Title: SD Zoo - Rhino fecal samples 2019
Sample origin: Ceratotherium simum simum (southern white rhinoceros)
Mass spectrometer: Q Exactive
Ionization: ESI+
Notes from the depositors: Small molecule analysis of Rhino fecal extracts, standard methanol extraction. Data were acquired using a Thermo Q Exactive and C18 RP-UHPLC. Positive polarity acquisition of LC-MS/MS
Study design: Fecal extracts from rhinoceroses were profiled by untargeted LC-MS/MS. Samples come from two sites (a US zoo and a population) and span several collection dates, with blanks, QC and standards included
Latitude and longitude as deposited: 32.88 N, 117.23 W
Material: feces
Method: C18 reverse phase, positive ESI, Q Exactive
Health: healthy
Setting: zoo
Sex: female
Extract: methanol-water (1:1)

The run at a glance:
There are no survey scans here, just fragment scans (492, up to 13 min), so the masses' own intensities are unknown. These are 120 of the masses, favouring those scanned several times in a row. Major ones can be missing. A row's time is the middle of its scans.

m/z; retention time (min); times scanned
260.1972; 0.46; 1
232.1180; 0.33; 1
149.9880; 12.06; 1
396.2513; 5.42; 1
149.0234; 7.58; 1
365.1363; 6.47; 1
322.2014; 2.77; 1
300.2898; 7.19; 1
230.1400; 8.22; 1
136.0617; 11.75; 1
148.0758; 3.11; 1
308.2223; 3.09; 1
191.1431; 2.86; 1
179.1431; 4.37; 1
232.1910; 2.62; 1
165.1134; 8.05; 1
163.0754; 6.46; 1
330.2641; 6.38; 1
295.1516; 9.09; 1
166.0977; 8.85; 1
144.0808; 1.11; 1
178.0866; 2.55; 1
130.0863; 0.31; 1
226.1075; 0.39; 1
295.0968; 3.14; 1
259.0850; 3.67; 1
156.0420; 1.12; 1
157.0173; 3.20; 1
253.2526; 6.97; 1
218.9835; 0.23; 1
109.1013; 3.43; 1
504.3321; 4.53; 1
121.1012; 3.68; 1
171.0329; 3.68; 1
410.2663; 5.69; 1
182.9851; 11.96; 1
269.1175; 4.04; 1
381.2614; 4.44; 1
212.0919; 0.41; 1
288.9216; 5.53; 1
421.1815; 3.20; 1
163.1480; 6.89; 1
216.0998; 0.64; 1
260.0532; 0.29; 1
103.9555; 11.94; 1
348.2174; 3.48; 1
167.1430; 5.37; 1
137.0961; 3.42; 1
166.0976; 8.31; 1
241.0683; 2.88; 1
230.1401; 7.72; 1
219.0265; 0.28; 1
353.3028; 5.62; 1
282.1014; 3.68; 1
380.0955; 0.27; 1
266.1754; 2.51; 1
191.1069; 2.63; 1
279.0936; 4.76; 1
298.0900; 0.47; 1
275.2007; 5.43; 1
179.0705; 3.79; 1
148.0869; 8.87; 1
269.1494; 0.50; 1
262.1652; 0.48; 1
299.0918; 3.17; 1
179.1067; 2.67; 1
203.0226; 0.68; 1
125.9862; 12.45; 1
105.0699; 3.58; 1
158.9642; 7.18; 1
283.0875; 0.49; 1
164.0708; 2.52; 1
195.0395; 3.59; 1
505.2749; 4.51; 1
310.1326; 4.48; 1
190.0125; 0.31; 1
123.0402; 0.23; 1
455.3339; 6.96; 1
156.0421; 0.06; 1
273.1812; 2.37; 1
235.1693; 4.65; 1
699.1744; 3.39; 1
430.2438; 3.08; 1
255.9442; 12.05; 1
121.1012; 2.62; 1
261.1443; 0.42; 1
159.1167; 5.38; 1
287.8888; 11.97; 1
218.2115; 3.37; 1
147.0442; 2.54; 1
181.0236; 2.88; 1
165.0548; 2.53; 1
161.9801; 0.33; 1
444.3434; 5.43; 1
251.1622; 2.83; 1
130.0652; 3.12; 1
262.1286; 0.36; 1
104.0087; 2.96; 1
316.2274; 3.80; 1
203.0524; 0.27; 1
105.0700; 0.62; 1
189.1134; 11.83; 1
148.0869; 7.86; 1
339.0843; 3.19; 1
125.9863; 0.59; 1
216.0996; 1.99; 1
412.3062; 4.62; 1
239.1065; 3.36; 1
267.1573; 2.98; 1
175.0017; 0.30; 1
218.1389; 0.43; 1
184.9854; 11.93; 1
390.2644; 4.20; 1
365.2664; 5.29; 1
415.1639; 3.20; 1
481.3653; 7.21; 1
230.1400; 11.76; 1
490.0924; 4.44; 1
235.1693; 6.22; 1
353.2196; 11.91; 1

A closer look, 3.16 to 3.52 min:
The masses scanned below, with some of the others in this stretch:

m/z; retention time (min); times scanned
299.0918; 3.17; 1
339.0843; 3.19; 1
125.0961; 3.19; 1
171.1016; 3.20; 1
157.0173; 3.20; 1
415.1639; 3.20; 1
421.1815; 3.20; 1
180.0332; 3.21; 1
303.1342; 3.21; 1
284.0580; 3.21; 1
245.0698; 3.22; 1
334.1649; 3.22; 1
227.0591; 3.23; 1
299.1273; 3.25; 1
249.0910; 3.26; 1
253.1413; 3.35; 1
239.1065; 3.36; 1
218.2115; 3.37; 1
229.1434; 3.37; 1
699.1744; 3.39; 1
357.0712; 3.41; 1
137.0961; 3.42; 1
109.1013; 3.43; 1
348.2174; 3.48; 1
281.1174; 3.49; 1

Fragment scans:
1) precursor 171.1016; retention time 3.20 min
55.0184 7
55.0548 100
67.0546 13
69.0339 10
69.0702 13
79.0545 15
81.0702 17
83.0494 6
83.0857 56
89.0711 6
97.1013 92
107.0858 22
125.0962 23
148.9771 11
The ion is C9H15O3+. Estimated probability 1.00. Class: Lactones.
Annotated peaks:
- 55.0184 = C3H3O+
- 55.0548 = C4H7+
- 67.0546 = C5H7+
- 69.0339 = C4H5O+
- 69.0702 = C5H9+
- 79.0545 = C6H7+ loss of C3H8O3
- 81.0702 = C6H9+ loss of C3H6O3
- 83.0494 = C5H7O+ loss of C4H8O2
- 83.0857 = C6H11+ loss of C3H4O3
- 97.1013 = C7H13+ loss of C2H2O3
- 107.0858 = C8H11+ loss of CH2O2 + H2O
- 125.0962 = C8H13O+ loss of CH2O2

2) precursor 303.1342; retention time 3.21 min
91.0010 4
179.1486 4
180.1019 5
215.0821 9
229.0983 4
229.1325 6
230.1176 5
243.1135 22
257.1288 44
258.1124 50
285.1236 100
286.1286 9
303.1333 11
Likely formula C16H18N2O4 ([M+H]+, ion C16H19N2O4+). Estimated probability 0.93.
Annotated peaks:
- 180.1019 = C10H14NO2+
- 215.0821 = C12H11N2O2+ loss of C4H8O2
- 230.1176 = C14H16NO2+ loss of C2H3NO2
- 243.1135 = C14H15N2O2+ loss of C2H4O2
- 257.1288 = C15H17N2O2+ loss of CH2O2
- 258.1124 = C15H16NO3+ loss of CH3NO
- 285.1236 = C16H17N2O3+ loss of H2O
- 303.1333 = precursor
Ranked candidates for C16H18N2O4 [M+H]+:
- C=CC1=C(C)C(=CC2=C(C)C(CCC(=O)O)C(=O)N2)NC1=O 38%
- C=CC1=C(C)C(=O)NC1=CC1=C(C)C(CCC(=O)O)C(=O)N1 35%
- other 27%

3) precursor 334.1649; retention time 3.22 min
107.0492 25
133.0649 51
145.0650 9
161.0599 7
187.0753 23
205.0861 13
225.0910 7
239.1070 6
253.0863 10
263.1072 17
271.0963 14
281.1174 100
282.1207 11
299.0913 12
Likely formula C18H20O5 ([M+NH4]+, ion C18H24NO5+). Estimated probability 0.99.
Annotated peaks:
- 107.0492 = C7H7O+
- 133.0649 = C9H9O+
- 145.0650 = C10H9O+
- 161.0599 = C10H9O2+
- 187.0753 = C12H11O2+
- 205.0861 = C12H13O3+
- 225.0910 = C15H13O2+
- 239.1070 = C16H15O2+
- 253.0863 = C16H13O3+
- 263.1072 = C18H15O2+
- 271.0963 = C16H15O4+
- 281.1174 = C18H17O3+ loss of 2 H2O + NH3

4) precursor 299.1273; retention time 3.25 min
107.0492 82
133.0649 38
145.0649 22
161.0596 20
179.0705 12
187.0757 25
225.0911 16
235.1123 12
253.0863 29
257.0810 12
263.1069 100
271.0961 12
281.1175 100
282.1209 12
Appears at about the same time as scan 3, and the two masses fit one molecule, C18H20O5, as [M+NH4]+ there and [M+H-H2O]+ here. Without that clue: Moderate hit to Enterolactone, C1(=O)OCC(Cc2cccc(O)c2)C1Cc1cccc(O)c1; C18H18O4 as [M+H]+. The formula is firmer than the structure. Class: Furanoid lignans.
Annotated peaks:
- 107.0492 = C7H7O+
- 133.0649 = C9H9O+
- 145.0649 = C10H9O+
- 161.0596 = C10H9O2+
- 179.0705 = C10H11O3+
- 187.0757 = C12H11O2+
- 235.1123 = C17H15O+ loss of CH2O2 + H2O
- 263.1069 = C18H15O2+ loss of 2 H2O
- 281.1175 = C18H17O3+ loss of H2O

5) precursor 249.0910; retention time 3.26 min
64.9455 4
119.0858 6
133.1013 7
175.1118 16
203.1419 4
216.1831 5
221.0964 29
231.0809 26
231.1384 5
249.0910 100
The ion is C17H13O2+. Estimated probability 1.00.
Annotated peaks:
- 221.0964 = C16H13O+ loss of CO
- 231.0809 = C17H11O+ loss of H2O
- 249.0910 = precursor

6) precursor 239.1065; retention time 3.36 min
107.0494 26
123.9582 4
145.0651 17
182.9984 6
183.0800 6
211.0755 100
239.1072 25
The ion is C16H15O2+. Estimated probability 1.00.
Annotated peaks:
- 107.0494 = C7H7O+
- 145.0651 = C10H9O+ loss of C6H6O
- 183.0800 = C13H11O+ loss of C3H4O
- 211.0755 = C14H11O2+ loss of C2H4
- 239.1072 = precursor

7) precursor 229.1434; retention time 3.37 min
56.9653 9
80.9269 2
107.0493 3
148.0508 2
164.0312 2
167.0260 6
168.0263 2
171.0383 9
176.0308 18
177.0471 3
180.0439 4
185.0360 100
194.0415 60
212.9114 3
The ion is C12H21O4+. This ion alone may not settle the call. Much of the strong signal is not assigned to this ion.

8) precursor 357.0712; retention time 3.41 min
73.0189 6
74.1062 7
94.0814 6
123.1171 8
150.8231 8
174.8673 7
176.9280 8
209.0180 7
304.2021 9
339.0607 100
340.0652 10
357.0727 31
Precursor loses H2O to 339.0607. Low-mass fragments fit 123.1171 C9H15+. No formula scored well. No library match.

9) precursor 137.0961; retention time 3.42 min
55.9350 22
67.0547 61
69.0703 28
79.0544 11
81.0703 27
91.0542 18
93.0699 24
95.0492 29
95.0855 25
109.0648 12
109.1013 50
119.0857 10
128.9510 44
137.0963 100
The ion is C9H13O+. Estimated probability 1.00.
Annotated peaks:
- 67.0547 = C5H7+ loss of C4H6O
- 69.0703 = C5H9+ loss of C4H4O
- 79.0544 = C6H7+ loss of C3H6O
- 81.0703 = C6H9+ loss of C3H4O
- 91.0542 = C7H7+ loss of C2H6O
- 93.0699 = C7H9+ loss of C2H4O
- 95.0492 = C6H7O+ loss of C3H6
- 95.0855 = C7H11+ loss of C2H2O
- 109.0648 = C7H9O+ loss of C2H4
- 109.1013 = C8H13+ loss of CO
- 119.0857 = C9H11+ loss of H2O
- 137.0963 = precursor

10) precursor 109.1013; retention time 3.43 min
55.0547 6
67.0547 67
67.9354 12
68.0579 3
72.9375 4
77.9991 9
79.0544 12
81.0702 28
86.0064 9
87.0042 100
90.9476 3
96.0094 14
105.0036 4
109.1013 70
The ion is C8H13+.

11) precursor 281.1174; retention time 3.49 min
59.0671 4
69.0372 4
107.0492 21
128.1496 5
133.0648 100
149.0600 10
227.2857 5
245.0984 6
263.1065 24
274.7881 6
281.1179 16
The ion is C18H17O3+. Estimated probability 0.98. Class: Furanoid lignans.
Annotated peaks:
- 107.0492 = C7H7O+
- 133.0648 = C9H9O+
- 149.0600 = C9H9O2+
- 263.1065 = C18H15O2+ loss of H2O
- 281.1179 = precursor

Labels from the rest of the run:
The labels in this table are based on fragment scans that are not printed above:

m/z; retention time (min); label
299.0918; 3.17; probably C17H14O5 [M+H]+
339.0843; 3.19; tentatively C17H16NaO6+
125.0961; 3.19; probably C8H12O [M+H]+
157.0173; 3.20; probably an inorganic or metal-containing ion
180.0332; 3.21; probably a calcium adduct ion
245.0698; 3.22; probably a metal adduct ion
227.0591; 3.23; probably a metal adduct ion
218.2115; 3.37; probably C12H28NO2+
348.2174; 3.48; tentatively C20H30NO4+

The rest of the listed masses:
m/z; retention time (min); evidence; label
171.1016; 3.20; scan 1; C9H15O3+
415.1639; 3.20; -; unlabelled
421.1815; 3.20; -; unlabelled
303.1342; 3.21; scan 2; probably C16H18N2O4 [M+H]+
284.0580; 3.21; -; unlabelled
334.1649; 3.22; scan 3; probably C18H20O5 [M+NH4]+
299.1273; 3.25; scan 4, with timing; tentatively Enterolactone or an isomer, C18H18O4 [M+H]+, though it may just be [M+H-H2O]+ of the molecule that gives 334.1649 (C18H20O5)
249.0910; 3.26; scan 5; C17H13O2+
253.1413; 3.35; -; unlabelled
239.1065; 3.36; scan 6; C16H15O2+
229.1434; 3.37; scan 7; probably C12H21O4+ (the spectrum may be mixed)
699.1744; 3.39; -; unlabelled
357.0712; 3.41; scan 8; unlabelled
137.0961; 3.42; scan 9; C9H13O+
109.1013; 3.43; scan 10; probably C8H13+
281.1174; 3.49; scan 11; C18H17O3+